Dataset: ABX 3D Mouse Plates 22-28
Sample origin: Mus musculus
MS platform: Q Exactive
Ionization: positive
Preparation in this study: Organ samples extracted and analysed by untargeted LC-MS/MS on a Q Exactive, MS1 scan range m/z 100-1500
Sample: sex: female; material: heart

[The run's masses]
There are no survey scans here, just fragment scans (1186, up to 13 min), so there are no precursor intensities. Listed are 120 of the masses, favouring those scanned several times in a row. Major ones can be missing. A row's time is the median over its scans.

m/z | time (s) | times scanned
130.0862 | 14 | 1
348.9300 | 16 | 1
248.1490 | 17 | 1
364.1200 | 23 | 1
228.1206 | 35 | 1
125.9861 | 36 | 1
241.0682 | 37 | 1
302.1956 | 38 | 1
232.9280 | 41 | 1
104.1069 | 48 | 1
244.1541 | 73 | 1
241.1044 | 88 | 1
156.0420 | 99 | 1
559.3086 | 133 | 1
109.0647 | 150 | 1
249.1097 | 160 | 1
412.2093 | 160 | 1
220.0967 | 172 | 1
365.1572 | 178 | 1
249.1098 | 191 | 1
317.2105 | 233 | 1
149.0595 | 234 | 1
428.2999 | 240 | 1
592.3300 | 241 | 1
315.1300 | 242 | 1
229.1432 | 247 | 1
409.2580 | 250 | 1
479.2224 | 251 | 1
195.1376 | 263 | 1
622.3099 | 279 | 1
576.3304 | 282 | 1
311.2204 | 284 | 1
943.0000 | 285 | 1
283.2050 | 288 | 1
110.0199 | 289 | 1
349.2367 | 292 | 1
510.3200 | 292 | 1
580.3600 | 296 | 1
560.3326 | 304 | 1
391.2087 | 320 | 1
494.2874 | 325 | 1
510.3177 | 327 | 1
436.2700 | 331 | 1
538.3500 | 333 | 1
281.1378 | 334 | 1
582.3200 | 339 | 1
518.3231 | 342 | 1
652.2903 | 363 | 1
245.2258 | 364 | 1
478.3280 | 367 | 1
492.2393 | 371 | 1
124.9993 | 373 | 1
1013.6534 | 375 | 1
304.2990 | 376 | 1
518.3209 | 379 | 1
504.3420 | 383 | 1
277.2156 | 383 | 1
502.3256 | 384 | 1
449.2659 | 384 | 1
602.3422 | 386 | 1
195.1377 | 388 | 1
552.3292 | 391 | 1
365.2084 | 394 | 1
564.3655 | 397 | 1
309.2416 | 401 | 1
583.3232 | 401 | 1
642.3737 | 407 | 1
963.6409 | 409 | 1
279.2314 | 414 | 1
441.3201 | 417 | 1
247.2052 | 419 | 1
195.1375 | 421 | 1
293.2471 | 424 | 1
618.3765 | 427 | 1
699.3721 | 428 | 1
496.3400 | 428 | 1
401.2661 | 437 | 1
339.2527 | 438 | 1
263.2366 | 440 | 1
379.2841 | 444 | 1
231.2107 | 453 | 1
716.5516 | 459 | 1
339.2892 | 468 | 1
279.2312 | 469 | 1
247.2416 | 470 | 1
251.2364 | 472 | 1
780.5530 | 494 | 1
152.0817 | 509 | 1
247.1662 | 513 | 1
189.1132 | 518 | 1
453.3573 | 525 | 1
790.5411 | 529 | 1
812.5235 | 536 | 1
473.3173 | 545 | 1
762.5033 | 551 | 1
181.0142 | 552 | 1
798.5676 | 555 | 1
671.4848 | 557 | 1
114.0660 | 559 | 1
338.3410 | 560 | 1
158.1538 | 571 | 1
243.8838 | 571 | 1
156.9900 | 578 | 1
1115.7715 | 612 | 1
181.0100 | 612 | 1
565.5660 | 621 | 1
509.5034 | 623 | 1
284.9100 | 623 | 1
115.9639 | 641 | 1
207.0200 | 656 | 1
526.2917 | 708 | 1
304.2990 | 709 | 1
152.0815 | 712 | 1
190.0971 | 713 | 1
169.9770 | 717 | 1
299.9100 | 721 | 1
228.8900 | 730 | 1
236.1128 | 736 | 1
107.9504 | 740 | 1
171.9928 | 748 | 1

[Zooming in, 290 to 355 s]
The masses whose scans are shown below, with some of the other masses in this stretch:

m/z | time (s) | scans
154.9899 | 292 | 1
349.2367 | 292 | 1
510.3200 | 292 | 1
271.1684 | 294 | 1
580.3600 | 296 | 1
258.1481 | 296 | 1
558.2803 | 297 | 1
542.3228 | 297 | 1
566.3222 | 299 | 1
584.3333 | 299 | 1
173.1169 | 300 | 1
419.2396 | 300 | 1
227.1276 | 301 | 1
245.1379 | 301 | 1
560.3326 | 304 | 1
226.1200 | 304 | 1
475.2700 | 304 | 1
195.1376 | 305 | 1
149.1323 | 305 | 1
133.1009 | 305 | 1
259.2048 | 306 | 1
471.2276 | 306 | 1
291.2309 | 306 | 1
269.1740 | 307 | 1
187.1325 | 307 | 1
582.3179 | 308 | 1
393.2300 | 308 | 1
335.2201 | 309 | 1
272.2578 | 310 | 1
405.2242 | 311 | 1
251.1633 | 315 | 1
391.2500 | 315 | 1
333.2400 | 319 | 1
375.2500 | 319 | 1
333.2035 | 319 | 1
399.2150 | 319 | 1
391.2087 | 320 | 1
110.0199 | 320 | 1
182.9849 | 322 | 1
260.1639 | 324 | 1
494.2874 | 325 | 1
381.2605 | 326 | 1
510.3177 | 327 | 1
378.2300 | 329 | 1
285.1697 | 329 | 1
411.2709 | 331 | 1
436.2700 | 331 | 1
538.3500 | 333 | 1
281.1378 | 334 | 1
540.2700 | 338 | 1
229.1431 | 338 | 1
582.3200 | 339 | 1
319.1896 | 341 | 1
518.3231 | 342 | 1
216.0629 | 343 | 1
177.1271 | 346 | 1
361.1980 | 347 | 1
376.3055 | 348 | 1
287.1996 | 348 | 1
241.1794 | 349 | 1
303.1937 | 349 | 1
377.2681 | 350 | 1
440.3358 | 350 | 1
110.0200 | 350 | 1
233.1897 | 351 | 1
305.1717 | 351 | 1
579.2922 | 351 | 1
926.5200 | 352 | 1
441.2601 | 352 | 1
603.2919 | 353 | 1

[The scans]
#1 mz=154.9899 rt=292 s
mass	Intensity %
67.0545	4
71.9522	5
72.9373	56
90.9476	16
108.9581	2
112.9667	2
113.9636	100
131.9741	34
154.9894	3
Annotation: Reads as inorganic or metal-containing ion. Estimated probability 0.80.

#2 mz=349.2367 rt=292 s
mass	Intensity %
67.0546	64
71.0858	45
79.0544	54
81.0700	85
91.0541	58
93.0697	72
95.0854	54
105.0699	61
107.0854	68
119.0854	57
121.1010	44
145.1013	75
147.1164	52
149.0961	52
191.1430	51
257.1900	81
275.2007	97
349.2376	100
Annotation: Ion formula C21H33O4+; adduct and structure open. Estimated probability 1.00.
Peaks: 67.0546 = C5H7+ | 71.0858 = C5H11+ | 79.0544 = C6H7+ | 81.0700 = C6H9+ | 91.0541 = C7H7+ | 93.0697 = C7H9+ | 95.0854 = C7H11+ | 105.0699 = C8H9+ | 107.0854 = C8H11+ | 119.0854 = C9H11+ | 121.1010 = C9H13+ | 145.1013 = C11H13+ | 147.1164 = C11H15+ | 149.0961 = C10H13O+ | 191.1430 = C13H19O+ | 257.1900 = C18H25O+ (loss of C3H8O3) | 275.2007 = C18H27O2+ (loss of C3H6O2) | 349.2376 = C21H33O4+ precursor

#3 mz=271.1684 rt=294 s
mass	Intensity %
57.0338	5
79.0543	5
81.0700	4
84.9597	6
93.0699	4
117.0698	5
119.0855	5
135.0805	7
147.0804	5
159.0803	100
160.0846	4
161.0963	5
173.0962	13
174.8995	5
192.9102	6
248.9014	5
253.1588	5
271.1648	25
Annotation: Ion formula C18H23O2+; adduct and structure open. Estimated probability 0.99.
Structure candidates for C18H22O2 [M+H]+, most likely first: 0.21 CC12CC=C3c4ccc(O)cc4CCC3C1CCC2O | 0.05 CC12CCC3c4ccc(O)cc4CCC3C1CC1OC12 | 0.74 none of these
Peaks: 57.0338 = C3H5O+ | 79.0543 = C6H7+ | 81.0700 = C6H9+ | 93.0699 = C7H9+ | 117.0698 = C9H9+ | 119.0855 = C9H11+ | 135.0805 = C9H11O+ | 147.0804 = C10H11O+ | 159.0803 = C11H11O+ | 161.0963 = C11H13O+ | 173.0962 = C12H13O+ (loss of C6H10O) | 253.1588 = C18H21O+ (loss of H2O)

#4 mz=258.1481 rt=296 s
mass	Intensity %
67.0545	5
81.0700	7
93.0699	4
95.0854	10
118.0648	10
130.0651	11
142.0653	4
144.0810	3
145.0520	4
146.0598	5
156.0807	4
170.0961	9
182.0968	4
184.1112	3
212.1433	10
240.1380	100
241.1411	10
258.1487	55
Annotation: C16H20NO2+; most likely C16H19NO2 as [M+H]+. No structure assigned. Estimated probability 0.82.
Peaks: 67.0545 = C5H7+ | 81.0700 = C6H9+ | 93.0699 = C7H9+ | 95.0854 = C7H11+ | 118.0648 = C8H8N+ | 130.0651 = C9H8N+ | 142.0653 = C10H8N+ | 146.0598 = C9H8NO+ | 156.0807 = C11H10N+ | 170.0961 = C12H12N+ (loss of C4H8O2) | 182.0968 = C13H12N+ (loss of C3H8O2) | 212.1433 = C15H18N+ (loss of CH2O2) | 240.1380 = C16H18NO+ (loss of H2O) | 258.1487 = C16H20NO2+ precursor

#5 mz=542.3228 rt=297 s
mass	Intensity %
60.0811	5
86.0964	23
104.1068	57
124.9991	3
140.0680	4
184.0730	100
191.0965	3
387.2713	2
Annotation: Lipid: LPC 20:5 (C28H48NO7P, [M+H]+).
Peaks: 60.0811 = C3H10N+ | 86.0964 = C5H12N+ | 104.1068 = C5H14NO+ | 184.0730 = C5H15NO4P+

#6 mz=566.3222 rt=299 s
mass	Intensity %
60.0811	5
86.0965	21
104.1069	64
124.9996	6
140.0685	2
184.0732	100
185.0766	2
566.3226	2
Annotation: Ion formula C28H50NNaO7P+; adduct and structure open. Estimated probability 0.98. Likely class: Glycerophospholipids.
Peaks: 60.0811 = C3H10N+ | 86.0965 = C5H12N+ | 104.1069 = C5H14NO+ | 566.3226 = C28H50NNaO7P+ precursor

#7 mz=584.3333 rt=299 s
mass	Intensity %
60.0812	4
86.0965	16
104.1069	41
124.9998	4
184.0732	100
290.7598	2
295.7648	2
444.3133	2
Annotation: Tentatively the lipid LPC 22:6;O (C30H50NO8P, [M+H]+). Estimated probability 0.58.
Peaks: 60.0812 = C3H10N+ | 86.0965 = C5H12N+ | 104.1069 = C5H14NO+ | 124.9998 = C2H6O4P+ | 184.0732 = C5H15NO4P+

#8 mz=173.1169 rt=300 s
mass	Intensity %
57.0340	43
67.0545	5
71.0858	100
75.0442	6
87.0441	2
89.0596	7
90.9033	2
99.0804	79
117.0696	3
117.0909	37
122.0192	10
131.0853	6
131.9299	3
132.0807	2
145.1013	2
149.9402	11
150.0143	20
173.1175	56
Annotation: Ion formula C9H17O3+; adduct and structure open. Estimated probability 1.00.
Structure candidates, most likely first: 0.28 [(2R)-2,3-dihydroxypropyl] hexanoate, CCCCCC(=O)OCC(O)CO as [M+H-H2O]+ | 0.07 oxiran-2-ylmethyl hexanoate, CCCCCC(=O)OCC1CO1 as [M+H]+ | 0.65 none of these
Peaks: 57.0340 = C3H5O+ | 67.0545 = C5H7+ | 71.0858 = C5H11+ | 75.0442 = C3H7O2+ (loss of C6H10O) | 89.0596 = C4H9O2+ (loss of C5H8O) | 99.0804 = C6H11O+ (loss of C3H6O2) | 117.0909 = C6H13O2+ (loss of C3H4O) | 173.1175 = C9H17O3+ precursor

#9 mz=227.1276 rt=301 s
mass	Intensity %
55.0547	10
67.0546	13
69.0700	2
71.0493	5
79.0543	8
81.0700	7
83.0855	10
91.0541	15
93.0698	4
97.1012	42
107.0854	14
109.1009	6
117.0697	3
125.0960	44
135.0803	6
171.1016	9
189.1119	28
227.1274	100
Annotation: Ion formula C12H19O4+; adduct and structure open. Estimated probability 1.00.
Peaks: 55.0547 = C4H7+ | 67.0546 = C5H7+ | 69.0700 = C5H9+ | 71.0493 = C4H7O+ | 79.0543 = C6H7+ | 81.0700 = C6H9+ | 83.0855 = C6H11+ | 91.0541 = C7H7+ | 93.0698 = C7H9+ | 97.1012 = C7H13+ | 107.0854 = C8H11+ | 109.1009 = C8H13+ | 117.0697 = C9H9+ | 125.0960 = C8H13O+ | 135.0803 = C9H11O+ (loss of C3H8O3) | 171.1016 = C9H15O3+ (loss of C3H4O) | 189.1119 = C9H17O4+ (loss of C3H2) | 227.1274 = C12H19O4+ precursor

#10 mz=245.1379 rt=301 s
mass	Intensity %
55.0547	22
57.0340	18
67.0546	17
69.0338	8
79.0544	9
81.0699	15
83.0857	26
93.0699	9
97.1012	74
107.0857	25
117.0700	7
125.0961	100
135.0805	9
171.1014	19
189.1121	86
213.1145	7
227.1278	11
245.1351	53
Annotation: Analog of Diethyl 2-methyl-3-oxosuccinate (CCOC(=O)C(=O)C(C)C(=O)OCC); mass difference +42.0470, +C3H6. 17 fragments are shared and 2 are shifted. Formula C12H20O5, [M+H]+. The scaffold is a hypothesis.
Peaks: 55.0547 = C4H7+ | 57.0340 = C3H5O+ | 67.0546 = C5H7+ | 69.0338 = C4H5O+ | 79.0544 = C6H7+ | 81.0699 = C6H9+ | 83.0857 = C6H11+ | 93.0699 = C7H9+ | 97.1012 = C7H13+ | 107.0857 = C8H11+ | 125.0961 = C8H13O+ | 135.0805 = C9H11O+ | 171.1014 = C9H15O3+ (loss of C3H6O2) | 189.1121 = C9H17O4+ (loss of C3H4O)

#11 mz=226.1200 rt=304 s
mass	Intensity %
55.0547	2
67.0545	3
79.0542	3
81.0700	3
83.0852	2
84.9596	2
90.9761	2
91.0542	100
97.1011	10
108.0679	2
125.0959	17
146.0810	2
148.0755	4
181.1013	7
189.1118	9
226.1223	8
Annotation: Ion formula C15H16NO+; adduct and structure open. Estimated probability 0.92.
Peaks: 91.0542 = C7H7+ | 181.1013 = C14H13+ (loss of CH3NO) | 226.1223 = C15H16NO+ precursor

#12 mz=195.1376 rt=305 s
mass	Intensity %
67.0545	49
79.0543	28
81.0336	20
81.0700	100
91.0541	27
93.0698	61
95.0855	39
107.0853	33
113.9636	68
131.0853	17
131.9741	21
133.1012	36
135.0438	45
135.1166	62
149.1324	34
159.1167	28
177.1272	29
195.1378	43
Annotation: C12H19O2+; most likely C12H18O2 as [M+H]+. No structure assigned. Estimated probability 0.93. Likely class: Lactones.
Peaks: 67.0545 = C5H7+ | 79.0543 = C6H7+ | 81.0336 = C5H5O+ | 81.0700 = C6H9+ | 91.0541 = C7H7+ | 93.0698 = C7H9+ | 95.0855 = C7H11+ | 107.0853 = C8H11+ (loss of C4H8O2) | 131.0853 = C10H11+ | 133.1012 = C10H13+ (loss of C2H6O2) | 135.1166 = C10H15+ (loss of C2H4O2) | 149.1324 = C11H17+ (loss of CH2O2) | 159.1167 = C12H15+ (loss of 2 H2O) | 177.1272 = C12H17O+ (loss of H2O) | 195.1378 = C12H19O2+ precursor

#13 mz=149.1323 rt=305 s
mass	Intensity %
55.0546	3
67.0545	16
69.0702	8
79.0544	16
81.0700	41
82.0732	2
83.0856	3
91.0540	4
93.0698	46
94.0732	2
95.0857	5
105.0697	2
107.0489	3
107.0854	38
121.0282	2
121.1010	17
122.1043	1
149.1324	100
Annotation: Ion formula C11H17+; adduct and structure open. Estimated probability 1.00.
Peaks: 55.0546 = C4H7+ (loss of C7H10) | 67.0545 = C5H7+ (loss of C6H10) | 69.0702 = C5H9+ (loss of C6H8) | 79.0544 = C6H7+ (loss of C5H10) | 81.0700 = C6H9+ (loss of C5H8) | 83.0856 = C6H11+ (loss of C5H6) | 91.0540 = C7H7+ (loss of C4H10) | 93.0698 = C7H9+ (loss of C4H8) | 95.0857 = C7H11+ (loss of C4H6) | 107.0854 = C8H11+ (loss of C3H6) | 121.1010 = C9H13+ (loss of C2H4) | 149.1324 = C11H17+ precursor

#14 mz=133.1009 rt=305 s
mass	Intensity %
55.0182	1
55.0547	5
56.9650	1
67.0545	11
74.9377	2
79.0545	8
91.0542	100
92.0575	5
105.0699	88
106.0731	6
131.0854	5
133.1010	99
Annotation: Ion formula C10H13+; adduct and structure open. Estimated probability 1.00.
Peaks: 55.0547 = C4H7+ (loss of C6H6) | 67.0545 = C5H7+ (loss of C5H6) | 79.0545 = C6H7+ (loss of C4H6) | 91.0542 = C7H7+ (loss of C3H6) | 105.0699 = C8H9+ (loss of C2H4) | 133.1010 = C10H13+ precursor

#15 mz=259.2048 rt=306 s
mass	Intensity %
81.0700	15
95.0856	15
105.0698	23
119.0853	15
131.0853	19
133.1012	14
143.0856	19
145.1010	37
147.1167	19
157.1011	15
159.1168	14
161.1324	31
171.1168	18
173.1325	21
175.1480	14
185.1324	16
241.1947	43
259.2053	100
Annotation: Ion formula C18H27O+; adduct and structure open. Estimated probability 1.00. Likely class: Fatty Acyls.
Peaks: 81.0700 = C6H9+ | 95.0856 = C7H11+ | 105.0698 = C8H9+ | 119.0853 = C9H11+ | 131.0853 = C10H11+ | 133.1012 = C10H13+ | 143.0856 = C11H11+ | 145.1010 = C11H13+ | 147.1167 = C11H15+ | 157.1011 = C12H13+ | 159.1168 = C12H15+ | 161.1324 = C12H17+ (loss of C6H10O) | 171.1168 = C13H15+ (loss of C5H12O) | 173.1325 = C13H17+ (loss of C5H10O) | 175.1480 = C13H19+ (loss of C5H8O) | 185.1324 = C14H17+ (loss of C4H10O) | 241.1947 = C18H25+ (loss of H2O) | 259.2053 = C18H27O+ precursor

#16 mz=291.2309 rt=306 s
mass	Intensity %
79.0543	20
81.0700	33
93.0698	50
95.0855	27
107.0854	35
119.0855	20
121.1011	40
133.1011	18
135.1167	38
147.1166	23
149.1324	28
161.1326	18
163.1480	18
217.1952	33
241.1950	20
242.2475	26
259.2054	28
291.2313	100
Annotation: Ion formula C19H31O2+; adduct and structure open. Estimated probability 1.00.
Peaks: 79.0543 = C6H7+ | 81.0700 = C6H9+ | 93.0698 = C7H9+ | 95.0855 = C7H11+ | 107.0854 = C8H11+ | 119.0855 = C9H11+ | 121.1011 = C9H13+ | 133.1011 = C10H13+ | 135.1167 = C10H15+ | 147.1166 = C11H15+ | 149.1324 = C11H17+ | 161.1326 = C12H17+ | 163.1480 = C12H19+ | 217.1952 = C16H25+ (loss of C3H6O2) | 241.1950 = C18H25+ | 259.2054 = C18H27O+ (loss of CH4O) | 291.2313 = C19H31O2+ precursor

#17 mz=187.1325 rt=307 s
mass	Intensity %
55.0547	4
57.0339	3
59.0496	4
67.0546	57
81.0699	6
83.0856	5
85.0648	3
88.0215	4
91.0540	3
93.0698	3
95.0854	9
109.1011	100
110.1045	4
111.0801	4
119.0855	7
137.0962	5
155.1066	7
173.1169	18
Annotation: C10H19O3+; most likely C10H18O3 as [M+H]+. No structure assigned. Estimated probability 0.99.
Structure candidates for C10H18O3 [M+H]+, most likely first: 0.18 Methyl 9-oxononanoate, COC(=O)CCCCCCCC=O | 0.82 none of these
Peaks: 59.0496 = C3H7O+ | 67.0546 = C5H7+ | 81.0699 = C6H9+ | 83.0856 = C6H11+ | 95.0854 = C7H11+ (loss of C3H8O3) | 109.1011 = C8H13+ (loss of C2H6O3) | 119.0855 = C9H11+ | 137.0962 = C9H13O+ | 155.1066 = C9H15O2+ (loss of CH4O) | 173.1169 = C9H17O3+ (loss of CH2)

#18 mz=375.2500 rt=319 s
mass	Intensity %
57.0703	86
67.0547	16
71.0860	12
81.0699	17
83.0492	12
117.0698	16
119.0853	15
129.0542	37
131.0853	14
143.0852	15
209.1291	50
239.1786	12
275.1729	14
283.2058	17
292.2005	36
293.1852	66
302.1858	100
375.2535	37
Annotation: Small ions: 143.0852 C11H11+, 131.0853 C10H11+, 119.0853 C9H11+, 117.0698 C9H9+, 83.0492 C5H7O+, 81.0699 C6H9+, 71.0860 C5H11+, 67.0547 C5H7+, 57.0703 C4H9+. No confident formula. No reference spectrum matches.

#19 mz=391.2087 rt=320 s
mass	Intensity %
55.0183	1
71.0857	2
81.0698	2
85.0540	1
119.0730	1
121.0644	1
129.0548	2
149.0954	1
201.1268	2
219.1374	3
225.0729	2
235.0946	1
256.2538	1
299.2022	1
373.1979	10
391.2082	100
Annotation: C20H32NaO6+; most likely C20H32O6 as [M+Na]+. No structure assigned. Estimated probability 0.96. Likely class: Fatty Acyls.
Peaks: 55.0183 = C3H3O+ | 71.0857 = C5H11+ | 81.0698 = C6H9+ | 121.0644 = C8H9O+ | 129.0548 = C6H9O3+ | 149.0954 = C10H13O+ | 201.1268 = C14H17O+ | 219.1374 = C14H19O2+ | 225.0729 = C9H14NaO5+ | 235.0946 = C11H16NaO4+ | 373.1979 = C20H30NaO5+ (loss of H2O) | 391.2082 = C20H32NaO6+ precursor

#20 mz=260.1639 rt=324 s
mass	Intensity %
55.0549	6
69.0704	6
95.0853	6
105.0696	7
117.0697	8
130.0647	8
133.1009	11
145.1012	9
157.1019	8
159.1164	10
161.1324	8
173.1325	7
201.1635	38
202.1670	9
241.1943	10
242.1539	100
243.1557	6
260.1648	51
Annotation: C16H22NO2+; most likely C16H21NO2 as [M+H]+. No structure assigned. Estimated probability 0.76.
Structure candidates for C16H21NO2 [M+H]+, most likely first: 0.31 8-(1H-indol-3-yl)octanoic acid, O=C(O)CCCCCCCc1c[nH]c2ccccc12 | 0.15 8-(1H-indol-2-yl)octanoic acid, O=C(O)CCCCCCCc1cc2ccccc2[nH]1 | 0.06 8-indol-1-yloctanoic acid, O=C(O)CCCCCCCn1ccc2ccccc21 | 0.48 none of these
Peaks: 55.0549 = C4H7+ | 69.0704 = C5H9+ | 95.0853 = C7H11+ | 105.0696 = C8H9+ | 117.0697 = C9H9+ | 130.0647 = C9H8N+ | 133.1009 = C10H13+ | 145.1012 = C11H13+ | 157.1019 = C12H13+ | 159.1164 = C12H15+ | 161.1324 = C12H17+ (loss of C4H5NO2) | 173.1325 = C13H17+ (loss of C3H5NO2) | 201.1635 = C15H21+ (loss of CHNO2) | 242.1539 = C16H20NO+ (loss of H2O) | 260.1648 = C16H22NO2+ precursor

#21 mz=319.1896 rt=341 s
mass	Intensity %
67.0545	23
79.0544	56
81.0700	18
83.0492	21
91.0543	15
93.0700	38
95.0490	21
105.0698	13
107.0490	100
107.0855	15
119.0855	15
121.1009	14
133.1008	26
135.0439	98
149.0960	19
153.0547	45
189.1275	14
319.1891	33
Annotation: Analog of Nandrolone (CC12CCC3C4CCC(=O)C=C4CCC3C1CCC2O); mass difference +43.9898, +CO2. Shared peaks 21, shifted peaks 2. That gives C19H26O4 ([M+H]+). Treat the relationship as a lead only.
Peaks: 67.0545 = C5H7+ | 79.0544 = C6H7+ | 81.0700 = C6H9+ | 83.0492 = C5H7O+ | 91.0543 = C7H7+ | 93.0700 = C7H9+ | 95.0490 = C6H7O+ | 105.0698 = C8H9+ | 107.0490 = C7H7O+ | 107.0855 = C8H11+ | 119.0855 = C9H11+ | 121.1009 = C9H13+ | 133.1008 = C10H13+ | 135.0439 = C8H7O2+ | 149.0960 = C10H13O+ | 153.0547 = C8H9O3+ | 319.1891 = C19H27O4+ precursor

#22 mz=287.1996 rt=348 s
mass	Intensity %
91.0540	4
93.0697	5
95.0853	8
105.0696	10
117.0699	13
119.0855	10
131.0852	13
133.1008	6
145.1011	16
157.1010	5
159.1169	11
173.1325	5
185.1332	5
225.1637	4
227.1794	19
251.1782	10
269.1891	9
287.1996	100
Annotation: Ion formula C19H27O2+; adduct and structure open. Estimated probability 0.99.
Peaks: 91.0540 = C7H7+ | 93.0697 = C7H9+ | 95.0853 = C7H11+ | 105.0696 = C8H9+ | 117.0699 = C9H9+ | 119.0855 = C9H11+ | 131.0852 = C10H11+ | 133.1008 = C10H13+ | 145.1011 = C11H13+ | 157.1010 = C12H13+ | 159.1169 = C12H15+ | 173.1325 = C13H17+ | 185.1332 = C14H17+ | 225.1637 = C17H21+ (loss of C2H6O2) | 227.1794 = C17H23+ (loss of C2H4O2) | 269.1891 = C19H25O+ (loss of H2O) | 287.1996 = C19H27O2+ precursor

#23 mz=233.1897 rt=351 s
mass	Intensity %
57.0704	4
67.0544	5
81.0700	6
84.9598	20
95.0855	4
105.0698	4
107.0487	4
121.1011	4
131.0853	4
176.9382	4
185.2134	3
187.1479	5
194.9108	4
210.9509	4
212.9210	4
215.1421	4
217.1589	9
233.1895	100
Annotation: Tentative composition C16H25O+. Estimated probability 0.84.
Structure candidates for C16H24O [M+H]+, most likely first: 0.27 1-(2,6,6-Trimethyl-2-cyclohexen-1-yl)-1,6-heptadien-3-one, C=CCCC(=O)C=CC1C(C)=CCCC1(C)C | 0.73 none of these
Peaks: 57.0704 = C4H9+ | 67.0544 = C5H7+ | 81.0700 = C6H9+ | 95.0855 = C7H11+ | 105.0698 = C8H9+ | 107.0487 = C7H7O+ | 121.1011 = C9H13+ | 131.0853 = C10H11+ | 187.1479 = C14H19+ (loss of C2H6O) | 217.1589 = C15H21O+ (loss of CH4) | 233.1895 = C16H25O+ precursor

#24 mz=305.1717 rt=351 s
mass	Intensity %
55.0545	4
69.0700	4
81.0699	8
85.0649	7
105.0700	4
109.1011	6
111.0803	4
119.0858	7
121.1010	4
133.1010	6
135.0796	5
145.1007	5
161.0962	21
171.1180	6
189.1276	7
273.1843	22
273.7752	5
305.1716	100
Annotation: C16H26NaO4+; most likely C16H26O4 as [M+Na]+. No structure assigned. Estimated probability 0.76.
Peaks: 55.0545 = C4H7+ | 69.0700 = C5H9+ | 81.0699 = C6H9+ | 85.0649 = C5H9O+ | 105.0700 = C8H9+ | 109.1011 = C8H13+ | 111.0803 = C7H11O+ | 119.0858 = C9H11+ | 121.1010 = C9H13+ | 133.1010 = C10H13+ | 135.0796 = C9H11O+ | 145.1007 = C11H13+ | 161.0962 = C11H13O+ | 189.1276 = C13H17O+ | 305.1716 = C16H26NaO4+ precursor

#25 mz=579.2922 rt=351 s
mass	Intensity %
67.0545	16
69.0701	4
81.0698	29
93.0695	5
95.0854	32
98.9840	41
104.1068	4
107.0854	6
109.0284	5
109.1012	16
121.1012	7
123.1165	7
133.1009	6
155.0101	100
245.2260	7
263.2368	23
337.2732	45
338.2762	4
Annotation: Tentative composition C27H48O11P+. Estimated probability 0.81. Likely class: Glycerophospholipids.
Peaks: 67.0545 = C5H7+ | 69.0701 = C5H9+ | 81.0698 = C6H9+ | 93.0695 = C7H9+ | 95.0854 = C7H11+ | 98.9840 = H4O4P+ | 107.0854 = C8H11+ | 109.0284 = C6H5O2+ | 109.1012 = C8H13+ | 121.1012 = C9H13+ | 123.1165 = C9H15+ | 133.1009 = C10H13+ | 155.0101 = C3H8O5P+ | 245.2260 = C18H29+ | 263.2368 = C18H31O+ | 337.2732 = C21H37O3+

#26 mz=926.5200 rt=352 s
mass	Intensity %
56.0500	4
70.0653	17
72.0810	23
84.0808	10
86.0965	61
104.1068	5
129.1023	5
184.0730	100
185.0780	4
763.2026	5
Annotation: Small ions: 86.0965 C5H12N+, 84.0808 C5H10N+, 72.0810 C4H10N+, 70.0653 C4H8N+. Commonly read as 70.0653 (proline immonium), though other structures fit. No confident formula. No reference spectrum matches.

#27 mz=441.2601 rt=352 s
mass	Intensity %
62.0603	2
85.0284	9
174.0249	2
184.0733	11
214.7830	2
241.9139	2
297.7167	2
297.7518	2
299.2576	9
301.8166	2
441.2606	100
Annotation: Small ions: 85.0284 C4H5O2+, 62.0603 C2H8NO+. No confident formula. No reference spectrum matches.

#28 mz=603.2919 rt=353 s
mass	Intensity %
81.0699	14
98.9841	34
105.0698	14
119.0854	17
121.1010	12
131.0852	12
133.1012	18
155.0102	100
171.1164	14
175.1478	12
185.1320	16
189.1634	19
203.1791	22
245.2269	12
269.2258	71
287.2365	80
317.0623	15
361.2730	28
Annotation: Tentative composition C29H48O11P+. Estimated probability 0.69.
Peaks: 81.0699 = C6H9+ | 98.9841 = H4O4P+ | 105.0698 = C8H9+ | 119.0854 = C9H11+ | 121.1010 = C9H13+ | 131.0852 = C10H11+ | 133.1012 = C10H13+ | 155.0102 = C3H8O5P+ | 171.1164 = C13H15+ | 175.1478 = C13H19+ | 185.1320 = C14H17+ | 189.1634 = C14H21+ | 203.1791 = C15H23+ | 245.2269 = C18H29+ | 269.2258 = C20H29+ | 287.2365 = C20H31O+ | 317.0623 = C9H18O10P+ | 361.2730 = C23H37O3+

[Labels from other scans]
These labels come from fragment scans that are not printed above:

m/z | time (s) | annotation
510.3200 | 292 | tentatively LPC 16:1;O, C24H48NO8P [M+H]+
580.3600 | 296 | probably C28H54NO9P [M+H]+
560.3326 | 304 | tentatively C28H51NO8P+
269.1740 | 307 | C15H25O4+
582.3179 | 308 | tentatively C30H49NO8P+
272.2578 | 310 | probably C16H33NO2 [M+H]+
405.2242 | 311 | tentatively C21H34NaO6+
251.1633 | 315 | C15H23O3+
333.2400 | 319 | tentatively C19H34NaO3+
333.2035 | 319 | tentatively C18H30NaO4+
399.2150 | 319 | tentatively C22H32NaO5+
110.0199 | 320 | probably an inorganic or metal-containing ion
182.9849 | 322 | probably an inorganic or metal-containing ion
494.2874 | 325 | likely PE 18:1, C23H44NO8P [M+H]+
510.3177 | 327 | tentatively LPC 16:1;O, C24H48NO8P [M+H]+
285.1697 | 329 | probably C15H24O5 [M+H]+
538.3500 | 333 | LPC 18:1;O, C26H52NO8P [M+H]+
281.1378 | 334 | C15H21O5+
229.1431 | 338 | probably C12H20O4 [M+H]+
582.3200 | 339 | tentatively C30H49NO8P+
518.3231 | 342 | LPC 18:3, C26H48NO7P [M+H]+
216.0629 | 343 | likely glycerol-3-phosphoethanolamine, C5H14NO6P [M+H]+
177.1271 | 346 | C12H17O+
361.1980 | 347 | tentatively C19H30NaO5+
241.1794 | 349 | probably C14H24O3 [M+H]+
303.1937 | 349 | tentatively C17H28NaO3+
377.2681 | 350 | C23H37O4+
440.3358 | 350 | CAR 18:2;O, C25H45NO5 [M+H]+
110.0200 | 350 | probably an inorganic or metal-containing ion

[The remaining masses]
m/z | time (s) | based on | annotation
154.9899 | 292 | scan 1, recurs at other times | probably an inorganic or metal-containing ion (perhaps background, or a peak's tail)
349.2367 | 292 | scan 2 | C21H33O4+
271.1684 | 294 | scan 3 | C18H23O2+
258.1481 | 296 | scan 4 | probably C16H19NO2 [M+H]+
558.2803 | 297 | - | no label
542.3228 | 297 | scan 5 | LPC 20:5, C28H48NO7P [M+H]+
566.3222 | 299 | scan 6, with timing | C28H50NNaO7P+, though it may just be [M+H-H2O]+ of the molecule that gives 584.3333 (tentatively LPC 22:6;O)
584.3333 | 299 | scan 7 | tentatively LPC 22:6;O, C30H50NO8P [M+H]+
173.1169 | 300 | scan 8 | C9H17O3+
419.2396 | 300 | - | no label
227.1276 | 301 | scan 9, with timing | probably [M+H-H2O]+ of the molecule that gives 245.1379 (C12H20O5)
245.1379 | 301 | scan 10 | probably C12H20O5 [M+H]+
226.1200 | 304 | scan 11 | C15H16NO+
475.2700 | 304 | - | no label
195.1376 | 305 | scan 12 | probably C12H18O2 [M+H]+
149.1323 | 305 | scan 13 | C11H17+
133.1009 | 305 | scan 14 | C10H13+
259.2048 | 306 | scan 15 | C18H27O+
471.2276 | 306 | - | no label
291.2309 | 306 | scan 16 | C19H31O2+
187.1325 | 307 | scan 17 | probably C10H18O3 [M+H]+
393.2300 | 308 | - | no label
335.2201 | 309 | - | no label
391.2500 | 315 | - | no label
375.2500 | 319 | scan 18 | no label
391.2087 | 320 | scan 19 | probably C20H32O6 [M+Na]+
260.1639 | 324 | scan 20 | probably C16H21NO2 [M+H]+
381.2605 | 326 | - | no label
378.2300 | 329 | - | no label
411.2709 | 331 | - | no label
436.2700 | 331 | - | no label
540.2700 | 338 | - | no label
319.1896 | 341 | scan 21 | probably C19H26O4 [M+H]+
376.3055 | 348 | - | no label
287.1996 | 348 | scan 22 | C19H27O2+
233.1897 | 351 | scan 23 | tentatively C16H25O+
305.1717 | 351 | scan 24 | probably C16H26O4 [M+Na]+
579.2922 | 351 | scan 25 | tentatively C27H48O11P+
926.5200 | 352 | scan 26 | no label
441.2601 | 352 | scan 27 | no label
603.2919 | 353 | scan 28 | tentatively C29H48O11P+

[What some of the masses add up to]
- At 301 s, 2 masses probably come from one molecule, C12H20O5: 245.1379 [M+H]+ and 227.1276 [M+H-H2O]+.